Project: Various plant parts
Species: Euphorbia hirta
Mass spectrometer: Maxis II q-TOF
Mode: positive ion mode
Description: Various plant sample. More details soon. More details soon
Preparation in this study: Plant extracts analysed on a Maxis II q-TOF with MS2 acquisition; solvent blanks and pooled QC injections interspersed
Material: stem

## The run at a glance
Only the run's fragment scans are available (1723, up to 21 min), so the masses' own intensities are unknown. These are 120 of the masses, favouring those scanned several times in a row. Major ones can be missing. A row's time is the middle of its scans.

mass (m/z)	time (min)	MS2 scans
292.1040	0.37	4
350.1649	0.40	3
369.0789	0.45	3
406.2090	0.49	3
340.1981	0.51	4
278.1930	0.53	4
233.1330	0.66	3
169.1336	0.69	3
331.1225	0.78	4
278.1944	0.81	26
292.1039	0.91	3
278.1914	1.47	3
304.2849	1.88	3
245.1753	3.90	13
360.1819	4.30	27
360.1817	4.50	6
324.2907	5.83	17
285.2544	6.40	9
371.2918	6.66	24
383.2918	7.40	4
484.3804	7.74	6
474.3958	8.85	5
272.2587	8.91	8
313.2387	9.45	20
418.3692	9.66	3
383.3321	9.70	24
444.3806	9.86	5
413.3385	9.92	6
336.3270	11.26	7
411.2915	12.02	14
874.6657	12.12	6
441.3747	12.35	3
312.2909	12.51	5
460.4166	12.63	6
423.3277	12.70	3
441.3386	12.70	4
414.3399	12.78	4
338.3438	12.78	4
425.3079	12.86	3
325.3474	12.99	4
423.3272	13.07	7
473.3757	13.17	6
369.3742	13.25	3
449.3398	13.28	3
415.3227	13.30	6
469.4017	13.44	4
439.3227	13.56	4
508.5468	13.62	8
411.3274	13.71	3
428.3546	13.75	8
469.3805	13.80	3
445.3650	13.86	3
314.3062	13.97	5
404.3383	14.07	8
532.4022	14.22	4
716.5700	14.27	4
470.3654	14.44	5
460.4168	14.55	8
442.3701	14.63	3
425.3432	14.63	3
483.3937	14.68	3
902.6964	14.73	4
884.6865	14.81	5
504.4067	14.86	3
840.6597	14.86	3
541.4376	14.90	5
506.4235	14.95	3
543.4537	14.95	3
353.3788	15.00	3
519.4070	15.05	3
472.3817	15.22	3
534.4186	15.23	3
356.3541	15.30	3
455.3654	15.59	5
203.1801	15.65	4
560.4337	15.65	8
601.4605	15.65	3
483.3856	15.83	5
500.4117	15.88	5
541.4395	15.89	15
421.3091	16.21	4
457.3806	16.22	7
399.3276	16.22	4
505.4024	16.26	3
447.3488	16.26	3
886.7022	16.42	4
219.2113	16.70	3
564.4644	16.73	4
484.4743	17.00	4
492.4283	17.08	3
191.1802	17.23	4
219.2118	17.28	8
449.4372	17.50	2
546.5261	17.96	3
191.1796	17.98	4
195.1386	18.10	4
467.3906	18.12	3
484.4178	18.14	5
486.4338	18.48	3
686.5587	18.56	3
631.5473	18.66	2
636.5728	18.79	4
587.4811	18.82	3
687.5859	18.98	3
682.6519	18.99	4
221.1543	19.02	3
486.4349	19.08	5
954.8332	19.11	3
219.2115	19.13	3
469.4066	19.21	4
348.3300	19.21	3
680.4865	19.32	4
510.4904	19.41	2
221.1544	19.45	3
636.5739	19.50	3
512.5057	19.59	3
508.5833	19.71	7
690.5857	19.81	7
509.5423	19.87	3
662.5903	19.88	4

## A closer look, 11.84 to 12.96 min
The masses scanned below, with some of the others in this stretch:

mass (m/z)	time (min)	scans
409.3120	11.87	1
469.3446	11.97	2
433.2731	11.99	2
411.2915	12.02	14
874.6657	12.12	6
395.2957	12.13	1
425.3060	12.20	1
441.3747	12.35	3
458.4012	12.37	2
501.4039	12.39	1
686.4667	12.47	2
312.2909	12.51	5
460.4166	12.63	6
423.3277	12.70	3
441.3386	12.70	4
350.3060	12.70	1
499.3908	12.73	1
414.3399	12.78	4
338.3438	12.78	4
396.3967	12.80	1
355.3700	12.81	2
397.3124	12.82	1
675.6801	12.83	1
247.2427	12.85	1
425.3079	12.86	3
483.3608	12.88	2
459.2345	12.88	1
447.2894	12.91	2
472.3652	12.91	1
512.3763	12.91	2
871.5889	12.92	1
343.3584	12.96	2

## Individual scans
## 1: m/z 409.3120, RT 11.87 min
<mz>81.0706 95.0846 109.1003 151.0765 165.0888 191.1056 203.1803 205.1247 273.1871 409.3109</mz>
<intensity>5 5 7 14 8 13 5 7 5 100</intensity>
By mass alone: 109.1003 C8H13+, 95.0846 C7H11+.

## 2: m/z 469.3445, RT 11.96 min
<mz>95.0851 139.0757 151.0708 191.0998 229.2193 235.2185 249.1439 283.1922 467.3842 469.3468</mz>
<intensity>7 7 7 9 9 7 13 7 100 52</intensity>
By mass alone: 139.0757 C8H11O2+, 95.0851 C7H11+.

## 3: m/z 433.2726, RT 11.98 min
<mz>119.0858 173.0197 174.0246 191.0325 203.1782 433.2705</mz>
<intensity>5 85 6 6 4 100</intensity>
Tentative composition C27H38NaO3+. Another ion of the same compound would help confirm this.
Peak formulas, by exact mass: 433.2705: C27H38NaO3+ precursor | 203.1782: C15H23+ | 173.0197: C8H6NaO3+ | 119.0858: C9H11+

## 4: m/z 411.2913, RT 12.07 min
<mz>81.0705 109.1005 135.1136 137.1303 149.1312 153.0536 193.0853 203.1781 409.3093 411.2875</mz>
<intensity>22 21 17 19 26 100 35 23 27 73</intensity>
Tentative composition C27H39O3+.
Peak formulas, by exact mass: 411.2875: C27H39O3+ precursor | 203.1781: C15H23+ | 193.0853: C11H13O3+ | 153.0536: C8H9O3+ | 109.1005: C8H13+ | 81.0705: C6H9+

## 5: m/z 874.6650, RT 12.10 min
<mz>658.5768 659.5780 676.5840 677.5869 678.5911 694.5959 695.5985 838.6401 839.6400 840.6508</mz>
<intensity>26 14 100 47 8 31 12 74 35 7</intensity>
Mass differences fit 2 H2O to 838.6401, C6H12O6 to 694.5959.

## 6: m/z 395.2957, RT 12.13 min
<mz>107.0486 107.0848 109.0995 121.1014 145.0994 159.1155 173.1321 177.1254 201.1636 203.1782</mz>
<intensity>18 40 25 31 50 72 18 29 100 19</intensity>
Ion formula C27H39O2+; adduct and structure open.
Peak formulas, by exact mass: 203.1782: C15H23+ (loss of C12H16O2) | 201.1636: C15H21+ (loss of C12H18O2) | 173.1321: C13H17+ | 159.1155: C12H15+ | 107.0848: C8H11+ | 107.0486: C7H7O+

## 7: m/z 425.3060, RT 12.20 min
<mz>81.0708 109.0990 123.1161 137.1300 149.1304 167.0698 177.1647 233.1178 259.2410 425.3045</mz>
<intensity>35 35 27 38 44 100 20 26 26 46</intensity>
Not annotated.

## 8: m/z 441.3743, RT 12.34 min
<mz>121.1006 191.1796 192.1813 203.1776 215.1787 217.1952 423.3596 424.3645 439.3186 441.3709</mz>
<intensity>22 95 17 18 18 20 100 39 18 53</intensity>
Ion formula C30H49O2+; adduct and structure open.
Peak formulas, by exact mass: 441.3709: C30H49O2+ precursor | 423.3596: C30H47O+ (loss of H2O) | 217.1952: C16H25+ | 215.1787: C16H23+ | 203.1776: C15H23+ | 191.1796: C14H23+

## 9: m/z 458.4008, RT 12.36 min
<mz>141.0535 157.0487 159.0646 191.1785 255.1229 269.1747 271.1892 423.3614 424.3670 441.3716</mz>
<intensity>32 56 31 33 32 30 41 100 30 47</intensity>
Likely formula C30H48O2 ([M+NH4]+, ion C30H52NO2+). Some main peaks are unassigned, so the spectrum may be mixed.

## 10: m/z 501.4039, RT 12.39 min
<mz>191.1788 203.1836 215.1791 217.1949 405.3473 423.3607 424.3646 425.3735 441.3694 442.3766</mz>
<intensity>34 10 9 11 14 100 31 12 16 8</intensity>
Candidate ion formulas, none certain: C31H53N2O3+ 0.15.

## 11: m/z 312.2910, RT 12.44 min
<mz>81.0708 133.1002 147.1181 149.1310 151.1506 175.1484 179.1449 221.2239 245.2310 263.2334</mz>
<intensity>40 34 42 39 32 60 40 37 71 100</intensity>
Tentative composition C19H38NO2+. Some main peaks are unassigned, so the spectrum may be mixed.

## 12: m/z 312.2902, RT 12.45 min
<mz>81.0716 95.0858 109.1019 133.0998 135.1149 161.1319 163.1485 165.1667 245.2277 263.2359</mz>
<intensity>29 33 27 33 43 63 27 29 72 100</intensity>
Ion formula C19H38NO2+; adduct and structure open.

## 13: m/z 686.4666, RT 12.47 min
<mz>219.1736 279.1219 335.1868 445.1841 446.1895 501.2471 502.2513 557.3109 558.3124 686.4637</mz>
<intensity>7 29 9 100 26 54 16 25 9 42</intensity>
Likely formula C40H60O8 ([M+NH4]+, ion C40H64NO8+).
Peak formulas, by exact mass: 686.4637: C40H64NO8+ precursor | 557.3109: C32H45O8+ (loss of C8H19N) | 501.2471: C28H37O8+ (loss of C12H27N) | 445.1841: C24H29O8+ | 279.1219: C15H19O5+ | 219.1736: C15H23O+
Structure candidates for C40H60O8 [M+NH4]+, most likely first: CC(C)(C)c1cc(CCC(=O)OCC2(COC(=O)CCc3cc(C(C)(C)C)c(O)c(C(C)(C)C)c3)COCOC2)cc(C(C)(C)C)c1O (in silico) (0.17) | something else (0.83)

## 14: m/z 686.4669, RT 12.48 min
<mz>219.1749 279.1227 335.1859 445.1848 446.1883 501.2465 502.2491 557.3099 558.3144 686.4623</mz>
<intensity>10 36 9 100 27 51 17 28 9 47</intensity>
Likely formula C40H60O8 ([M+NH4]+, ion C40H64NO8+).
Peak formulas, by exact mass: 686.4623: C40H64NO8+ precursor | 557.3099: C32H45O8+ (loss of C8H19N) | 501.2465: C28H37O8+ (loss of C12H27N) | 445.1848: C24H29O8+ | 279.1227: C15H19O5+
Structure candidates for C40H60O8 [M+NH4]+, most likely first: CC(C)(C)c1cc(CCC(=O)OCC2(COC(=O)CCc3cc(C(C)(C)C)c(O)c(C(C)(C)C)c3)COCOC2)cc(C(C)(C)C)c1O (in silico) (0.17) | something else (0.83)

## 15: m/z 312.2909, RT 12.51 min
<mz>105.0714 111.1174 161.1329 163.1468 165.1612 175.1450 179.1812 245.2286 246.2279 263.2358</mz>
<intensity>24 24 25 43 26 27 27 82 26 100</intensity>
Ion formula C19H38NO2+; adduct and structure open.

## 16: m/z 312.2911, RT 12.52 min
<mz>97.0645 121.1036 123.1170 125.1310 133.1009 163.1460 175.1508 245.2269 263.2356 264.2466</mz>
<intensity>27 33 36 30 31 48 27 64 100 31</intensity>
Ion formula C19H38NO2+; adduct and structure open.

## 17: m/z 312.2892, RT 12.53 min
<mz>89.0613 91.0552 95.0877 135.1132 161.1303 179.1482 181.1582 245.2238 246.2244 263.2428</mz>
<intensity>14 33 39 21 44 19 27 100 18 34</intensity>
Tentative composition C19H38NO2+. This scan alone may not settle the call.

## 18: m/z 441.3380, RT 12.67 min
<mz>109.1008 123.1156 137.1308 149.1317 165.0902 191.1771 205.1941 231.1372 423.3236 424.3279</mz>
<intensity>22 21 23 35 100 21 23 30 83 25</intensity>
Likely formula C29H44O3 ([M+H]+, ion C29H45O3+). Class: Prenol lipids.
Peak formulas, by exact mass: 423.3236: C29H43O2+ (loss of H2O) | 231.1372: C15H19O2+ | 205.1941: C15H25+ | 165.0902: C10H13O2+ | 109.1008: C8H13+
Structure candidates for C29H44O3 [M+H]+, most likely first: Vatiquinone, CC(C)=CCCC(C)=CCCC(C)=CCCC(C)(O)CCC1=C(C)C(=O)C(C)=C(C)C1=O (0.25) | 13'-hydroxy-alpha-tocotrienol, CC(=CCCC(C)=CCCC(C)=CCCC1(C)CCc2c(C)c(O)c(C)c(C)c2O1)CO (0.06) | something else (0.69)

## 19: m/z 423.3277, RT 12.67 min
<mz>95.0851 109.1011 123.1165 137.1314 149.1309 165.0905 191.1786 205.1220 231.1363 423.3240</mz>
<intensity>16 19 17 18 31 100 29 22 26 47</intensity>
Elutes with scan 18, and together they fit one molecule, C29H44O3, as [M+H]+ there and [M+H-H2O]+ here. So this ion is probably C29H43O2+.
Peak formulas, by exact mass: 423.3240: C29H43O2+ precursor | 231.1363: C15H19O2+ (loss of C14H24) | 205.1220: C13H17O2+ | 191.1786: C14H23+ | 165.0905: C10H13O2+ | 137.1314: C10H17+ | 109.1011: C8H13+ | 95.0851: C7H11+
Structure candidates, most likely first: Vatiquinone, CC(C)=CCCC(C)=CCCC(C)=CCCC(C)(O)CCC1=C(C)C(=O)C(C)=C(C)C1=O as [M+H-H2O]+ (0.25) | CC(C)=CCCC(C)=CC=CC(C)=CCCC1(C)CCc2c(C)c(O)c(C)c(C)c2O1 as [M+H]+ (0.17) | something else (0.58)

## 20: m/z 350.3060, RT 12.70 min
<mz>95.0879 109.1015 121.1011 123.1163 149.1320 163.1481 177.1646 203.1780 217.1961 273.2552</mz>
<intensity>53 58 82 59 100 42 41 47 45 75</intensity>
Likely formula C22H36O2 ([M+NH4]+, ion C22H40NO2+). Class: Prenol lipids.
Peak formulas, by exact mass: 273.2552: C20H33+ (loss of C2H7NO2) | 203.1780: C15H23+ (loss of C7H17NO2) | 163.1481: C12H19+ (loss of C10H21NO2) | 109.1015: C8H13+

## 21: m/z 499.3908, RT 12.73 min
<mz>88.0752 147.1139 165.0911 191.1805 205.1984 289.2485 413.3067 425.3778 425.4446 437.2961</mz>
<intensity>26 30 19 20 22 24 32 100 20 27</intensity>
By mass alone: 165.0911 C10H13O2+, 88.0752 C4H10NO+.

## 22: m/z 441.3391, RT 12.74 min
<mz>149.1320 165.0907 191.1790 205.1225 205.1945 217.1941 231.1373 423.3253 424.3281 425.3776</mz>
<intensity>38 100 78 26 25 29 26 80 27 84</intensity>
Likely formula C29H44O3 ([M+H]+, ion C29H45O3+). Class: Prenol lipids.
Peak formulas, by exact mass: 423.3253: C29H43O2+ (loss of H2O) | 231.1373: C15H19O2+ | 217.1941: C16H25+ | 205.1945: C15H25+ | 205.1225: C13H17O2+ | 191.1790: C14H23+ | 165.0907: C10H13O2+
Structure candidates for C29H44O3 [M+H]+, most likely first: Vatiquinone, CC(C)=CCCC(C)=CCCC(C)=CCCC(C)(O)CCC1=C(C)C(=O)C(C)=C(C)C1=O (0.24) | 13'-hydroxy-alpha-tocotrienol, CC(=CCCC(C)=CCCC(C)=CCCC1(C)CCc2c(C)c(O)c(C)c(C)c2O1)CO (0.06) | something else (0.70)

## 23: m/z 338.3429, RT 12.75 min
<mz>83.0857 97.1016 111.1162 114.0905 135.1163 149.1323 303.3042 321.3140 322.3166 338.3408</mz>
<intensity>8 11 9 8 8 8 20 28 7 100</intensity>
Likely formula C22H43NO ([M+H]+, ion C22H44NO+).
Peak formulas, by exact mass: 338.3408: C22H44NO+ precursor | 321.3140: C22H41O+ (loss of NH3) | 303.3042: C22H39+ (loss of H2O + NH3) | 114.0905: C6H12NO+ | 111.1162: C8H15+ | 97.1016: C7H13+ | 83.0857: C6H11+

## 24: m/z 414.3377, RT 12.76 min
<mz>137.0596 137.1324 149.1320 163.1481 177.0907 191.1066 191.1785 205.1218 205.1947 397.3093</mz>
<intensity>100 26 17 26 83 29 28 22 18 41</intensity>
Ion formula C27H44NO2+; adduct and structure open. Class: Prenol lipids.
Peak formulas, by exact mass: 397.3093: C27H41O2+ (loss of NH3) | 205.1947: C15H25+ | 205.1218: C13H17O2+ | 191.1785: C14H23+ | 191.1066: C12H15O2+ | 177.0907: C11H13O2+ | 163.1481: C12H19+ | 137.1324: C10H17+ | 137.0596: C8H9O2+

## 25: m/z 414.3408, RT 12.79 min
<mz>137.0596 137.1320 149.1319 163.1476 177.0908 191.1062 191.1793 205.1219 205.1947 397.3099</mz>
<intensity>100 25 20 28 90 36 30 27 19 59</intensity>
Tentatively delta-Tocotrienol, CC(C)=CCCC(C)=CCCC(C)=CCCC1(C)CCc2cc(O)cc(C)c2O1 or a related isomer (C27H40O2, [M+NH4]+).
Peak formulas, by exact mass: 397.3099: C27H41O2+ (loss of NH3) | 205.1947: C15H25+ | 205.1219: C13H17O2+ | 191.1793: C14H23+ | 191.1062: C12H15O2+ | 177.0908: C11H13O2+ | 163.1476: C12H19+ | 137.1320: C10H17+ | 137.0596: C8H9O2+
Structure candidates for C27H40O2 [M+NH4]+, most likely first: delta-Tocotrienol, CC(C)=CCCC(C)=CCCC(C)=CCCC1(C)CCc2cc(O)cc(C)c2O1 (0.09) | CC(C)=CCCC(C)=CCCC(C)=CCCC1(C)CCc2cc(O)c(C)cc2O1 (0.05) | CC(C)=CCCC(C)=CCCC(C)=CCCC1(C)CCc2c(ccc(O)c2C)O1 (0.04) | CC(C)=CCCC(C)=CCCC(C)=CCCC1(C)CCc2c(C)ccc(O)c2O1 (0.03) | something else (0.79)

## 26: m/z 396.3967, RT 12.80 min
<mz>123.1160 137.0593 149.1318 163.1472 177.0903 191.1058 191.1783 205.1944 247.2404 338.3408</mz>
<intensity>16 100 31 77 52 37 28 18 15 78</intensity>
Tentative composition C24H50N3O+. Another ion of the same compound would help confirm this.
Peak formulas, by exact mass: 338.3408: C22H44NO+ (loss of C2H6N2) | 205.1944: C15H25+ | 191.1783: C14H23+ | 163.1472: C12H19+

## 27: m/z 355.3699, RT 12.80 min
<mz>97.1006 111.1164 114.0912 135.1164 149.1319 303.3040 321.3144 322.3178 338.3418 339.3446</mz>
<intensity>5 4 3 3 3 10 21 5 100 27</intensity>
Elutes with scan 23, and the two masses fit one molecule, C22H43NO, as [M+H]+ there and [M+NH4]+ here. The ion is then C22H47N2O+.
Peak formulas, by exact mass: 338.3418: C22H44NO+ (loss of NH3) | 97.1006: C7H13+

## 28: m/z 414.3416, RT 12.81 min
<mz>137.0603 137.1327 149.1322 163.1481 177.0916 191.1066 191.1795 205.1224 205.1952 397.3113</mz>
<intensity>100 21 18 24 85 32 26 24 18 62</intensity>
Mass differences fit NH3 to 397.3113. By mass alone: 163.1481 C12H19+, 137.1327 C10H17+.

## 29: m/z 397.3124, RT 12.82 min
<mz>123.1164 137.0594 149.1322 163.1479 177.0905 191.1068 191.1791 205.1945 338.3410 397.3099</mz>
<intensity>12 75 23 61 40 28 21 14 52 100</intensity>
Comes out with scan 25, and the two masses fit one molecule, C27H40O2, as [M+NH4]+ there and [M+H]+ here. The ion is then C27H41O2+.
Peak formulas, by exact mass: 397.3099: C27H41O2+ precursor | 205.1945: C15H25+ (loss of C12H16O2) | 191.1791: C14H23+ | 191.1068: C12H15O2+ | 177.0905: C11H13O2+ | 163.1479: C12H19+ | 137.0594: C8H9O2+

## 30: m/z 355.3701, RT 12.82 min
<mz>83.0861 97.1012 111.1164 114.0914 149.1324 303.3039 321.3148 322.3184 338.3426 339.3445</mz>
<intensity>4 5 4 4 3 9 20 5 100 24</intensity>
Comes out with scan 23, and together they fit one molecule, C22H43NO, as [M+H]+ there and [M+NH4]+ here. So this ion is probably C22H47N2O+.

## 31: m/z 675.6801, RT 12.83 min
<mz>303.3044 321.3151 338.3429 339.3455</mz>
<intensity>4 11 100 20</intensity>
Elutes with scan 23, and together they fit one molecule, C22H43NO, as [M+H]+ there and [2M+H]+ here. That would make the ion C44H87N2O2+.

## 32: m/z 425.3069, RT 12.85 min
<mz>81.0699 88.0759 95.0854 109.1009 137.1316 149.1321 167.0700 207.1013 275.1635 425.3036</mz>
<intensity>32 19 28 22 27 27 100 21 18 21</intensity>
Ion formula C28H41O3+; adduct and structure open. Class: Prenol lipids.
Peak formulas, by exact mass: 425.3036: C28H41O3+ precursor | 275.1635: C17H23O3+ (loss of C11H18) | 207.1013: C12H15O3+ | 167.0700: C9H11O3+ | 137.1316: C10H17+ | 109.1009: C8H13+ | 95.0854: C7H11+ | 81.0699: C6H9+
Structure candidates for C28H40O3 [M+H]+, most likely first: COC1=CC(=O)C(C)=C(CC=C(C)CCC=C(C)CCC=C(C)CCC=C(C)C)C1=O (0.26) | something else (0.74)

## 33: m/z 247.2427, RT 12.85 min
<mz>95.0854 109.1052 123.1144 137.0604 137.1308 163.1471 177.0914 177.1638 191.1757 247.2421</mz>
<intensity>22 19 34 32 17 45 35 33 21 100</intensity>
Tentative composition C18H31+. This scan alone may not settle the call.

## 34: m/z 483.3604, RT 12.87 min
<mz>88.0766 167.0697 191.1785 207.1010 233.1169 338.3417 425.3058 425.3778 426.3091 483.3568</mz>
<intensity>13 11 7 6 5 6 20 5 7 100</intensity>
Not annotated.

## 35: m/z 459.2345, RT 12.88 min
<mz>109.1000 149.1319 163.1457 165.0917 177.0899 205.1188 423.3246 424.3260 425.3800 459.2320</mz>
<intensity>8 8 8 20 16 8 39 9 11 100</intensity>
By mass alone: 109.1000 C8H13+.

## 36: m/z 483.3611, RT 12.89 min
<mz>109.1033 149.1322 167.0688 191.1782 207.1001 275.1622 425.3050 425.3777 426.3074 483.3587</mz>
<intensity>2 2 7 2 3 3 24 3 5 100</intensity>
Tentative composition C30H47N2O3+.
Peak formulas, by exact mass: 483.3587: C30H47N2O3+ precursor | 425.3050: C28H41O3+ (loss of C2H6N2) | 275.1622: C17H23O3+ | 207.1001: C12H15O3+ | 191.1782: C14H23+ | 167.0688: C9H11O3+

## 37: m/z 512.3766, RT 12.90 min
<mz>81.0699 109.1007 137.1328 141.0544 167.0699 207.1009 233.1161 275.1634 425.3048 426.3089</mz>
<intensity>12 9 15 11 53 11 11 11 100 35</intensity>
Candidate ion formulas, none certain: C32H50NO4+ 0.61. If C32H50NO4+: assigned product ions: 425.3048 C28H41O3+, 275.1634 C17H23O3+, 233.1161 C14H17O3+, 207.1009 C12H15O3+, 167.0699 C9H11O3+, 141.0544 C7H9O3+, 137.1328 C10H17+, 109.1007 C8H13+, 81.0699 C6H9+.

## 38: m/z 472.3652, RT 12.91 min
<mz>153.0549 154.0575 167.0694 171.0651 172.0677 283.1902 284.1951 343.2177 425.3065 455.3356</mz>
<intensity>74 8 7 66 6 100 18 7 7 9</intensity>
Likely formula C26H46O6 ([M+NH4]+, ion C26H50NO6+).
Peak formulas, by exact mass: 455.3356: C26H47O6+ (loss of NH3) | 283.1902: C16H27O4+ (loss of C10H23NO2) | 171.0651: C8H11O4+ | 167.0694: C9H11O3+ | 153.0549: C8H9O3+

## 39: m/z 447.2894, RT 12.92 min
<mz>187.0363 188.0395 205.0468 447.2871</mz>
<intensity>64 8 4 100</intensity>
Likely formula C28H40O3 ([M+Na]+, ion C28H40NaO3+).
Peak formulas, by exact mass: 447.2871: C28H40NaO3+ precursor | 187.0363: C9H8NaO3+

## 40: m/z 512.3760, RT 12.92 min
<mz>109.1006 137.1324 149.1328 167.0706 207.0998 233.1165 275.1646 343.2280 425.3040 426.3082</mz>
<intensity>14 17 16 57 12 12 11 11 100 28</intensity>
By mass alone: 167.0706 C9H11O3+, 137.1324 C10H17+, 109.1006 C8H13+.

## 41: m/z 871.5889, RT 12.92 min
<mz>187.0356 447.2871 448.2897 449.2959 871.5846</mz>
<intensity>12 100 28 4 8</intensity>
Comes out with scan 39, and together they fit one molecule, C28H40O3, as [M+Na]+ there and [2M+Na]+ here. The ion is then C56H80NaO6+.
Peak formulas, by exact mass: 871.5846: C56H80NaO6+ precursor | 187.0356: C9H8NaO3+

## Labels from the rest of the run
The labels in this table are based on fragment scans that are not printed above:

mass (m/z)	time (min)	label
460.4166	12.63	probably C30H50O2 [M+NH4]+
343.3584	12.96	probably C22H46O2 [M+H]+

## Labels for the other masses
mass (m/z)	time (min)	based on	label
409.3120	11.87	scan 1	not assigned
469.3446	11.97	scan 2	not assigned
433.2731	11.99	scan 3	tentatively C27H38NaO3+
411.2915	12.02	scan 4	tentatively C27H39O3+
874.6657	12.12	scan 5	not assigned
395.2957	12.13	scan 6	C27H39O2+
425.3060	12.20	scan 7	not assigned
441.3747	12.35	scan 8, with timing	probably [M+H]+ of the molecule that gives 458.4012 (C30H48O2)
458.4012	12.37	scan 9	probably C30H48O2 [M+NH4]+ (the spectrum may be mixed)
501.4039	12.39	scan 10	not assigned
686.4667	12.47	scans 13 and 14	probably C40H60O8 [M+NH4]+
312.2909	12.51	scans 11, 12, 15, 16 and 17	tentatively C19H38NO2+ (the spectrum may be mixed)
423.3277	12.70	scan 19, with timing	probably [M+H-H2O]+ of the molecule that gives 441.3386 (C29H44O3)
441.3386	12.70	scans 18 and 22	probably C29H44O3 [M+H]+
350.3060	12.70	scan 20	probably C22H36O2 [M+NH4]+
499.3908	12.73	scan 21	not assigned
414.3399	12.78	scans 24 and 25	tentatively delta-Tocotrienol or an isomer, C27H40O2 [M+NH4]+
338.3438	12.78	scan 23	probably C22H43NO [M+H]+
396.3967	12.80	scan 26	tentatively C24H50N3O+
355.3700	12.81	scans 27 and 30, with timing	probably [M+NH4]+ of the molecule that gives 338.3438 (C22H43NO)
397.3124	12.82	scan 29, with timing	probably [M+H]+ of the molecule that gives 414.3399 (tentatively delta-Tocotrienol or an isomer)
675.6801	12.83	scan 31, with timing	probably [2M+H]+ of the molecule that gives 338.3438 (C22H43NO)
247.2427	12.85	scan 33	tentatively C18H31+
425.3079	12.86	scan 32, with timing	probably [M+H]+ of the molecule that gives 447.2894 (C28H40O3)
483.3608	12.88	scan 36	tentatively C30H47N2O3+
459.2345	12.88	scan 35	not assigned
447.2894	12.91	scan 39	probably C28H40O3 [M+Na]+
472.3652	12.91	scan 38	probably C26H46O6 [M+NH4]+
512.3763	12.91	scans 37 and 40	not assigned
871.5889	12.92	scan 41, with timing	probably [2M+Na]+ of the molecule that gives 447.2894 (C28H40O3)

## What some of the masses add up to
- At 12.37 min, 2 masses probably come from one molecule, C30H48O2: 458.4012 [M+NH4]+ and 441.3747 [M+H]+.
- At 12.70 min, 2 masses probably come from one molecule, C29H44O3: 441.3386 [M+H]+ and 423.3277 [M+H-H2O]+.
- At 12.78 min, 2 masses probably come from one molecule, tentatively delta-Tocotrienol or an isomer (C27H40O2): 414.3399 [M+NH4]+ and 397.3124 [M+H]+.
- At 12.78 min, 3 masses probably come from one molecule, C22H43NO: 338.3438 [M+H]+, 355.3700 [M+NH4]+ and 675.6801 [2M+H]+.
- At 12.91 min, 3 masses probably come from one molecule, C28H40O3: 447.2894 [M+Na]+, 425.3079 [M+H]+ and 871.5889 [2M+Na]+.